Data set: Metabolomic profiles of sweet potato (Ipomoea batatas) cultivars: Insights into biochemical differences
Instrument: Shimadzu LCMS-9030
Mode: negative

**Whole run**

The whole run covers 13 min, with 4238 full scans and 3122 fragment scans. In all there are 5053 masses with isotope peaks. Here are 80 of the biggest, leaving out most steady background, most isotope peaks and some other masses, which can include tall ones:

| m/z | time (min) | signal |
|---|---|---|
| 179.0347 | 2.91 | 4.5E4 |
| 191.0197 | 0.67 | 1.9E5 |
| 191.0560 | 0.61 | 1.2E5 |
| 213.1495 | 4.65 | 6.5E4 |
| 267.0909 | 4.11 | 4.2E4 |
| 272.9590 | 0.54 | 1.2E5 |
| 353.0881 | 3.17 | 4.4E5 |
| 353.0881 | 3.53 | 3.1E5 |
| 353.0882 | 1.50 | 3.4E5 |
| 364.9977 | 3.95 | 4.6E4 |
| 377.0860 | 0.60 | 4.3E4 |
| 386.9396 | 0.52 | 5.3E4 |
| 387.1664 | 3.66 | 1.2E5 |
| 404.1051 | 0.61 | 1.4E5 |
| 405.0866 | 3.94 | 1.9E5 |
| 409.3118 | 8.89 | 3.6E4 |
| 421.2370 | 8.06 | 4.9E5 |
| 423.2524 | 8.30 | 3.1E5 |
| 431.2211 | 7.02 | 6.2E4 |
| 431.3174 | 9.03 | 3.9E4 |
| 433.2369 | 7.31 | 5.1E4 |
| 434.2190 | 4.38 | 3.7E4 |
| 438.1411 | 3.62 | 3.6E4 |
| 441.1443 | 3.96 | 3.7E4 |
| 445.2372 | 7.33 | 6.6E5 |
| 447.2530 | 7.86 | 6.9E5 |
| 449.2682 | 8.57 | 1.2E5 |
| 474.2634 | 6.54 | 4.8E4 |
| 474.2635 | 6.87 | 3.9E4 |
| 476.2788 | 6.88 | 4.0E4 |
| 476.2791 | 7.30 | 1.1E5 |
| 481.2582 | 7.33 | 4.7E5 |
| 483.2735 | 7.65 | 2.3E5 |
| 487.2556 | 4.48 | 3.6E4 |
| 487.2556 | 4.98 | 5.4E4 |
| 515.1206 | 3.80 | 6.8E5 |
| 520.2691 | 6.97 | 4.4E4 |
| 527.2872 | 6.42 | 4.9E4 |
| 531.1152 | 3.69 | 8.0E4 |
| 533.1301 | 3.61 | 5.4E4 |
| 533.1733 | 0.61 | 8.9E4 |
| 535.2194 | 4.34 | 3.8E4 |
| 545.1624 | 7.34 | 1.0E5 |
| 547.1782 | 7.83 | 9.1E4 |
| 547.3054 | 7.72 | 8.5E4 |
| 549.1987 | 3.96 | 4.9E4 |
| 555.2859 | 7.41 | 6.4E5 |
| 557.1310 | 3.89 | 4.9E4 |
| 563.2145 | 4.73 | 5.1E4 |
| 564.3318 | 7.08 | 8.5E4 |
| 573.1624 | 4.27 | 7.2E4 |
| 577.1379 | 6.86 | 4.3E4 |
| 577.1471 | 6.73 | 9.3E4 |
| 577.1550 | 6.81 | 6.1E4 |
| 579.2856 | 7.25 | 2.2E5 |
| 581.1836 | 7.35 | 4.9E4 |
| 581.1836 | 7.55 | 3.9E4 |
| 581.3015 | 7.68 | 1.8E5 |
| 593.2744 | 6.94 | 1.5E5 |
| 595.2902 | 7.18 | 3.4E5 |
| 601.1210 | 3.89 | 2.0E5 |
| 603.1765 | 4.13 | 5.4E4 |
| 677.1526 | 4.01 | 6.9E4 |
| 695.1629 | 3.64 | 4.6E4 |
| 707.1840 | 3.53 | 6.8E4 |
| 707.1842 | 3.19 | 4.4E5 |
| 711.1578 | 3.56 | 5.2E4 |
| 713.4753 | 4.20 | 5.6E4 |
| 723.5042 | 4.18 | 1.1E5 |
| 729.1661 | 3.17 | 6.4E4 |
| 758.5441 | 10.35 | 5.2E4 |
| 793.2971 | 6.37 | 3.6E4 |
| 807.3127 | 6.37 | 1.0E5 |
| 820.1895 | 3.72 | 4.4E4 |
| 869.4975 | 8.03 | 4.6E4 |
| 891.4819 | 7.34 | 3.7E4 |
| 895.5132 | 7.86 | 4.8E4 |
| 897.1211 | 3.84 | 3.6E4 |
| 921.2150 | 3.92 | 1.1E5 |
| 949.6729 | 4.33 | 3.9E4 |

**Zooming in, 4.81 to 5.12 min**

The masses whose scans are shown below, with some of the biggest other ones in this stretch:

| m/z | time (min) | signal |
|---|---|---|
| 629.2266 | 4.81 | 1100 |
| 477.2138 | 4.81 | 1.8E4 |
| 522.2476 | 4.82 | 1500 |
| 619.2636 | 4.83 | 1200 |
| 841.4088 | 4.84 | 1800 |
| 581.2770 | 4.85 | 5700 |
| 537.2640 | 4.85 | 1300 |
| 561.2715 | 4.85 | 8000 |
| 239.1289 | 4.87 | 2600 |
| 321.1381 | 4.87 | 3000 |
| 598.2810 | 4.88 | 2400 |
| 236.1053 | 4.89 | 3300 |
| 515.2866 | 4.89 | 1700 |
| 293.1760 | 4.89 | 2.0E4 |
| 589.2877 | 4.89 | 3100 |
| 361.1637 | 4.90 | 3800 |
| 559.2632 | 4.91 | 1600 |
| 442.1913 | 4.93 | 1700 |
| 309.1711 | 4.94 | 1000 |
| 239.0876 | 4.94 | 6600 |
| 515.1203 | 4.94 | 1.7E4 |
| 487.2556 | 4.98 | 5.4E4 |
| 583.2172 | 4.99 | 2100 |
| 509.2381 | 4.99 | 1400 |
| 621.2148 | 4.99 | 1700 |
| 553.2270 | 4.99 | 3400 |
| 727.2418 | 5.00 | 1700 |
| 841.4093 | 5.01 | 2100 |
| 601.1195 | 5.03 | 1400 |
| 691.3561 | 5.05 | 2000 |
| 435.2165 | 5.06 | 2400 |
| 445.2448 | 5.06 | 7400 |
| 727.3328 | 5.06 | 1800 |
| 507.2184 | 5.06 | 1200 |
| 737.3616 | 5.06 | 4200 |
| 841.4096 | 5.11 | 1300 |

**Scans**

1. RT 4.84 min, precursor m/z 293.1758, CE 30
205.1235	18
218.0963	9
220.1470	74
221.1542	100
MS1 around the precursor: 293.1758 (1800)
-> Tentatively CC(C)(C)C1=CC(O)(CCC(=O)O)C=C(C(C)(C)C)C1=O (C17H26O4, [M-H]-). Confidence 0.63. Class: Prenol lipids.
Chance of each structure for C17H26O4 [M-H]-: CC(C)(C)C1=CC(O)(CCC(=O)O)C=C(C(C)(C)C)C1=O, p=0.63; 2-(3,5-ditert-butyl-4-hydroxyphenoxy)propanoic acid, CC(Oc1cc(C(C)(C)C)c(O)c(C(C)(C)C)c1)C(=O)O, p=0.08; 3-(3,5-ditert-butyl-4-hydroxyphenoxy)propanoic acid, CC(C)(C)c1cc(OCCC(=O)O)cc(C(C)(C)C)c1O, p=0.03; none of these, p=0.26
Peak assignments: m/z 221.1542 C14H21O2- loss of C3H4O2; m/z 220.1470 C14H20O2-•; m/z 205.1235 C13H17O2- loss of C4H8O2

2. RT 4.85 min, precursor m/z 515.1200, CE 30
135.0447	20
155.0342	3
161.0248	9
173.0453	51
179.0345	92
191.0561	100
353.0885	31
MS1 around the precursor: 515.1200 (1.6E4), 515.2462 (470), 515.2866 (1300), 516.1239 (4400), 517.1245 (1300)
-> [M-H]- of C25H24O12, probably 3,4-di-O-caffeoylquinic acid, O=C(C=Cc1ccc(O)c(O)c1)OC1CC(O)(C(=O)O)CC(O)C1OC(=O)C=Cc1ccc(O)c(O)c1. Confidence 0.70. Class: Organooxygen compounds.
Chance of each structure for C25H24O12 [M-H]-: 3,4-di-O-caffeoylquinic acid, O=C(C=Cc1ccc(O)c(O)c1)OC1CC(O)(C(=O)O)CC(O)C1OC(=O)C=Cc1ccc(O)c(O)c1, p=0.70; Isochlorogenic acid A, O=C(C=Cc1ccc(O)c(O)c1)OC1CC(O)(C(=O)O)CC(OC(=O)C=Cc2ccc(O)c(O)c2)C1O, p=0.05; none of these, p=0.25
Peak assignments: m/z 353.0885 C16H17O9- loss of C9H6O3; m/z 191.0561 C7H11O6- quinate; m/z 179.0345 C9H7O4- caffeate; m/z 173.0453 C7H9O5-; m/z 161.0248 C9H5O3- (piece *C(=O)C=Cc1ccc(O)c(O)c1); m/z 135.0447 C8H7O2- (piece *C=Cc1ccc(O)c(O)c1)

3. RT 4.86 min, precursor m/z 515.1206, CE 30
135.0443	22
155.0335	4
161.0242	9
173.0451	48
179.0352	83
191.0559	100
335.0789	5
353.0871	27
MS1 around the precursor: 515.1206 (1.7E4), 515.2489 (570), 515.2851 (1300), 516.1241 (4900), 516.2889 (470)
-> [M-H]- of 3,4-di-O-caffeoylquinic acid (C25H24O12); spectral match. O=C(C=Cc1ccc(O)c(O)c1)OC1CC(O)(C(=O)O)CC(O)C1OC(=O)C=Cc1ccc(O)c(O)c1 Ambiguous: Isochlorogenic acid A (O=C(C=Cc1ccc(O)c(O)c1)OC1CC(O)(C(=O)O)CC(OC(=O)C=Cc2ccc(O)c(O)c2)C1O) fits too. (Organic oxygen compounds / Organooxygen compounds).
Peak assignments: m/z 353.0871 C16H17O9- loss of C9H6O3; m/z 191.0559 C7H11O6-; m/z 179.0352 C9H7O4-; m/z 173.0451 C7H9O5-; m/z 161.0242 C9H5O3-; m/z 135.0443 C8H7O2-

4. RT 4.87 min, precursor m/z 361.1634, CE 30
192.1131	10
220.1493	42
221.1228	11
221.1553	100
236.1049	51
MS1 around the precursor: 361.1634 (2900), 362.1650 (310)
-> Appears at about the same time as scan 1, and together they fit one molecule, C17H26O4, as [M-H]- there and [M-H+HCOONa]- here. Tentatively CC(C)(C)C1=CC(O)(CCC(=O)O)C=C(C(C)(C)C)C1=O (C17H26O4, [M-H+HCOONa]-). This ion alone may not settle the call. Confidence 0.61.
Peak assignments: m/z 236.1049 C13H16O4-•; m/z 221.1553 C14H21O2- loss of C4H5NaO4

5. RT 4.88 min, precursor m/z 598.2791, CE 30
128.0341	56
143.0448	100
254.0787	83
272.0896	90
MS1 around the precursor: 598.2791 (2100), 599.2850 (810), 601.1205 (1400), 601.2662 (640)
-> Ion formula probably C28H44N3O9S-. Confidence 0.73. Class: Carboxylic acids and derivatives.
Peak assignments: m/z 254.0787 C10H12N3O5-; m/z 128.0341 C5H6NO3-

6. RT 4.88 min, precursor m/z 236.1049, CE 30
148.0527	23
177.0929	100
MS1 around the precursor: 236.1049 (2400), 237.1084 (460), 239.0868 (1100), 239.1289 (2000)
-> Ion formula probably C11H14N3O3-. A better scan would help confirm this.

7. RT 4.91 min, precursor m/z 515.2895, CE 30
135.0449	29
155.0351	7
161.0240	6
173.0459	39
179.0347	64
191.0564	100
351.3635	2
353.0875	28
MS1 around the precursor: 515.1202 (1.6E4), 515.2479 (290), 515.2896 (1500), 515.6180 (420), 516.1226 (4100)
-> Fragments with one fitting formula: 155.0351 C7H7O4-. Ranked ion formulas (unconfirmed): C26H43O10- 0.28. The spectrum may be mixed.

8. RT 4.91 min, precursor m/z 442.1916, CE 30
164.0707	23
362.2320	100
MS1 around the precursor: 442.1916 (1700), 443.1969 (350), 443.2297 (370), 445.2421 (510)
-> C21H32NO7S-; most likely C21H33NO7S as [M-H]-. No structure assigned. Confidence 0.84. Class: Carboxylic acids and derivatives.
Chance of each structure for C21H33NO7S [M-H]-: O=C(CCCCCCCCCCCOS(=O)(=O)O)NC(Cc1ccccc1)C(=O)O (in silico), p=0.21; none of these, p=0.79
Peak assignments: m/z 362.2320 C21H32NO4- loss of SO3; m/z 164.0707 C9H10NO2-

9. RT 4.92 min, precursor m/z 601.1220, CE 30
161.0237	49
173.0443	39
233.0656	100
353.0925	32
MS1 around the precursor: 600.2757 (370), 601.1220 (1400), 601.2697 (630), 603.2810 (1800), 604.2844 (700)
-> C28H25O15-; most likely C28H26O15 as [M-H]-. No structure assigned. Confidence 0.92. Class: Carboxylic acids and derivatives.
Chance of each structure for C28H26O15 [M-H]-: O=C(O)CC(=O)OC1C(OC(=O)C=Cc2ccc(O)c(O)c2)CC(O)(C(=O)O)CC1OC(=O)C=Cc1ccc(O)c(O)c1, p=0.12; O=C(O)CC(=O)OC1CC(O)(C(=O)O)CC(OC(=O)C=Cc2ccc(O)c(O)c2)C1OC(=O)C=Cc1ccc(O)c(O)c1, p=0.09; COC(=O)C(=O)OC1(C(=O)O)CC(OC(=O)C=Cc2ccc(O)c(O)c2)C(O)C(OC(=O)C=Cc2ccc(O)c(O)c2)C1, p=0.09; O=C(O)CC(=O)OC1C(O)CC(OC(=O)C=Cc2ccc(O)c(O)c2)(C(=O)O)CC1OC(=O)C=Cc1ccc(O)c(O)c1, p=0.07; none of these, p=0.63
Peak assignments: m/z 233.0656 C9H13O7-; m/z 173.0443 C7H9O5-; m/z 161.0237 C9H5O3-

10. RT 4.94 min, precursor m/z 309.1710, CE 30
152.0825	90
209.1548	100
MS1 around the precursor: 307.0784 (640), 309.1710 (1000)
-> Ion formula probably C17H25O5-. Confidence 0.81.
Peak assignments: m/z 209.1548 C13H21O2- loss of C4H4O3

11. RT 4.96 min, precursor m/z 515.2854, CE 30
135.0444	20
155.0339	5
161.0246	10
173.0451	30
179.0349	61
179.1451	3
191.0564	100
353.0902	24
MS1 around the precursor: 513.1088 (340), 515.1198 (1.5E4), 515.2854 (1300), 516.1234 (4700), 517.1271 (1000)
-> Ranked ion formulas (unconfirmed): C26H43O10- 0.57. Top candidate: [M-H]- of C26H44O10. Assuming C26H43O10-: peaks explained: 191.0564 C7H11O6-, 179.0349 C9H7O4-, 173.0451 C7H9O5-, 161.0246 C9H5O3-, 155.0339 C7H7O4-, 135.0444 C8H7O2-. The spectrum may be mixed.

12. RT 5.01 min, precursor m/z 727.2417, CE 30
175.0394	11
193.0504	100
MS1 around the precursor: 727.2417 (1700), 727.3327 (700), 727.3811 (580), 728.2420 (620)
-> C40H39O13-; most likely C40H40O13 as [M-H]-. No structure assigned. A better scan would help confirm this. Confidence 0.72.
Peak assignments: m/z 193.0504 C10H9O4-; m/z 175.0394 C10H7O3-

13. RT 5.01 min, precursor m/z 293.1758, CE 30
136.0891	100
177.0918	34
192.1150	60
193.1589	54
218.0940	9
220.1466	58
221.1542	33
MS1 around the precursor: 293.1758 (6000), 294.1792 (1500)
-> Ion formula C17H25O4-; adduct and structure open. Confidence 1.00. Class: Prenol lipids.
Peak assignments: m/z 221.1542 C14H21O2- loss of C3H4O2; m/z 220.1466 C14H20O2-•; m/z 193.1589 C13H21O- loss of C4H4O3; m/z 192.1150 C12H16O2-•; m/z 177.0918 C11H13O2- loss of C6H12O2; m/z 136.0891 C9H12O-•

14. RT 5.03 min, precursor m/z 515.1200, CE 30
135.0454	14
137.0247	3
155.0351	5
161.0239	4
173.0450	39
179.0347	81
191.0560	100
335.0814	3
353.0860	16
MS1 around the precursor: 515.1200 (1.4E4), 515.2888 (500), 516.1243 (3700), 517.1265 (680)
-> [M-H]- of C25H24O12, probably 3,4-di-O-caffeoylquinic acid, O=C(C=Cc1ccc(O)c(O)c1)OC1CC(O)(C(=O)O)CC(O)C1OC(=O)C=Cc1ccc(O)c(O)c1. Confidence 0.70. Class: Organooxygen compounds.
Chance of each structure for C25H24O12 [M-H]-: 3,4-di-O-caffeoylquinic acid, O=C(C=Cc1ccc(O)c(O)c1)OC1CC(O)(C(=O)O)CC(O)C1OC(=O)C=Cc1ccc(O)c(O)c1, p=0.70; Isochlorogenic acid A, O=C(C=Cc1ccc(O)c(O)c1)OC1CC(O)(C(=O)O)CC(OC(=O)C=Cc2ccc(O)c(O)c2)C1O, p=0.05; none of these, p=0.25
Peak assignments: m/z 353.0860 C16H17O9- loss of C9H6O3; m/z 191.0560 C7H11O6- quinate; m/z 179.0347 C9H7O4- caffeate; m/z 173.0450 C7H9O5-; m/z 161.0239 C9H5O3- (piece *C(=O)C=Cc1ccc(O)c(O)c1); m/z 155.0351 C7H7O4-; m/z 135.0454 C8H7O2- (piece *C=Cc1ccc(O)c(O)c1)

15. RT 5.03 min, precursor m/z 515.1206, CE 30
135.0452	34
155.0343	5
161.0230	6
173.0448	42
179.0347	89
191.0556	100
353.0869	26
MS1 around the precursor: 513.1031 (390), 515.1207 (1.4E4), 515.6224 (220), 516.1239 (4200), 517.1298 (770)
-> [M-H]- of C25H24O12, probably 3,4-di-O-caffeoylquinic acid, O=C(C=Cc1ccc(O)c(O)c1)OC1CC(O)(C(=O)O)CC(O)C1OC(=O)C=Cc1ccc(O)c(O)c1. Confidence 0.70. Class: Organooxygen compounds.
Chance of each structure for C25H24O12 [M-H]-: 3,4-di-O-caffeoylquinic acid, O=C(C=Cc1ccc(O)c(O)c1)OC1CC(O)(C(=O)O)CC(O)C1OC(=O)C=Cc1ccc(O)c(O)c1, p=0.70; Isochlorogenic acid A, O=C(C=Cc1ccc(O)c(O)c1)OC1CC(O)(C(=O)O)CC(OC(=O)C=Cc2ccc(O)c(O)c2)C1O, p=0.05; none of these, p=0.25
Peak assignments: m/z 353.0869 C16H17O9- loss of C9H6O3; m/z 191.0556 C7H11O6- quinate; m/z 179.0347 C9H7O4- caffeate; m/z 173.0448 C7H9O5-; m/z 155.0343 C7H7O4-; m/z 135.0452 C8H7O2- (piece *C=Cc1ccc(O)c(O)c1)

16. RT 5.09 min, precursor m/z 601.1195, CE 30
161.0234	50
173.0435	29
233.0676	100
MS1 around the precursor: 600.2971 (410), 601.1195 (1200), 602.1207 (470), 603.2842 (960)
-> C28H25O15-; most likely C28H26O15 as [M-H]-. No structure assigned. Confidence 0.92. Class: Carboxylic acids and derivatives.
Chance of each structure for C28H26O15 [M-H]-: O=C(O)CC(=O)OC1C(OC(=O)C=Cc2ccc(O)c(O)c2)CC(O)(C(=O)O)CC1OC(=O)C=Cc1ccc(O)c(O)c1, p=0.12; O=C(O)CC(=O)OC1CC(O)(C(=O)O)CC(OC(=O)C=Cc2ccc(O)c(O)c2)C1OC(=O)C=Cc1ccc(O)c(O)c1, p=0.09; COC(=O)C(=O)OC1(C(=O)O)CC(OC(=O)C=Cc2ccc(O)c(O)c2)C(O)C(OC(=O)C=Cc2ccc(O)c(O)c2)C1, p=0.09; O=C(O)CC(=O)OC1C(O)CC(OC(=O)C=Cc2ccc(O)c(O)c2)(C(=O)O)CC1OC(=O)C=Cc1ccc(O)c(O)c1, p=0.07; none of these, p=0.63
Peak assignments: m/z 233.0676 C9H13O7-; m/z 161.0234 C9H5O3-

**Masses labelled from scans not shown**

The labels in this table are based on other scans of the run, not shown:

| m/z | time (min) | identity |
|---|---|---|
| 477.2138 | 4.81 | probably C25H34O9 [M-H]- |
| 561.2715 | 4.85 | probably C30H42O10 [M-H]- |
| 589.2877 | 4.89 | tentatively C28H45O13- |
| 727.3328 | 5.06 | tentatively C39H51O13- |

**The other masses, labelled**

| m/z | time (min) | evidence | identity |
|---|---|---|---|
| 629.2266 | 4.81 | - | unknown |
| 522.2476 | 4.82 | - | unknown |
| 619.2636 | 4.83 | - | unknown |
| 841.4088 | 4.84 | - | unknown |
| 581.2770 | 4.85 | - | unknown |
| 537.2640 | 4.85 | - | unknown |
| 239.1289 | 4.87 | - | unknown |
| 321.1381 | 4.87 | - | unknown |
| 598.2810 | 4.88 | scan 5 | tentatively C28H44N3O9S- |
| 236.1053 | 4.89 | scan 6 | tentatively C11H14N3O3- |
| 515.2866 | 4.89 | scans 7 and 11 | unknown |
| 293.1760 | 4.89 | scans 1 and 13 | tentatively CC(C)(C)C1=CC(O)(CCC(=O)O)C=C(C(C)(C)C)C1=O, C17H26O4 [M-H]-, usually a lab contaminant |
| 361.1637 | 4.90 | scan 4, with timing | probably [M-H+HCOONa]- of the molecule that gives 293.1760 (tentatively CC(C)(C)C1=CC(O)(CCC(=O)O)C=C(C(C)(C)C)C1=O), usually a lab contaminant |
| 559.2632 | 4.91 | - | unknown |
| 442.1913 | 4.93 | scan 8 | probably C21H33NO7S [M-H]- |
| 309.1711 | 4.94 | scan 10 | tentatively C17H25O5- |
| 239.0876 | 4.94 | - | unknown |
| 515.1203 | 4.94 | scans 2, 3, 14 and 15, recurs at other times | likely 3,4-di-O-caffeoylquinic acid, C25H24O12 [M-H]- (perhaps background, or a peak's tail) |
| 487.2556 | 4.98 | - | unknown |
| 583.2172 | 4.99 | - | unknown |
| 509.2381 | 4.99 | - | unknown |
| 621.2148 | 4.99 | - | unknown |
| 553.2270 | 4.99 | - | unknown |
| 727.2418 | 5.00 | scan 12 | probably C40H40O13 [M-H]- |
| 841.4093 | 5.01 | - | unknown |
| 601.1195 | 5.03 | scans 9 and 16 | probably C28H26O15 [M-H]- |
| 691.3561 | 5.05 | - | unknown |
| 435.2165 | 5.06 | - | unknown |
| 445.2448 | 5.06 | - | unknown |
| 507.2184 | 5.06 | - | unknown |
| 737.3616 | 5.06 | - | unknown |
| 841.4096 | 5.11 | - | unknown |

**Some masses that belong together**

- At 4.89 min, 2 masses probably come from one molecule, tentatively CC(C)(C)C1=CC(O)(CCC(=O)O)C=C(C(C)(C)C)C1=O (C17H26O4), usually a lab contaminant: 293.1760 [M-H]- and 361.1637 [M-H+HCOONa]-.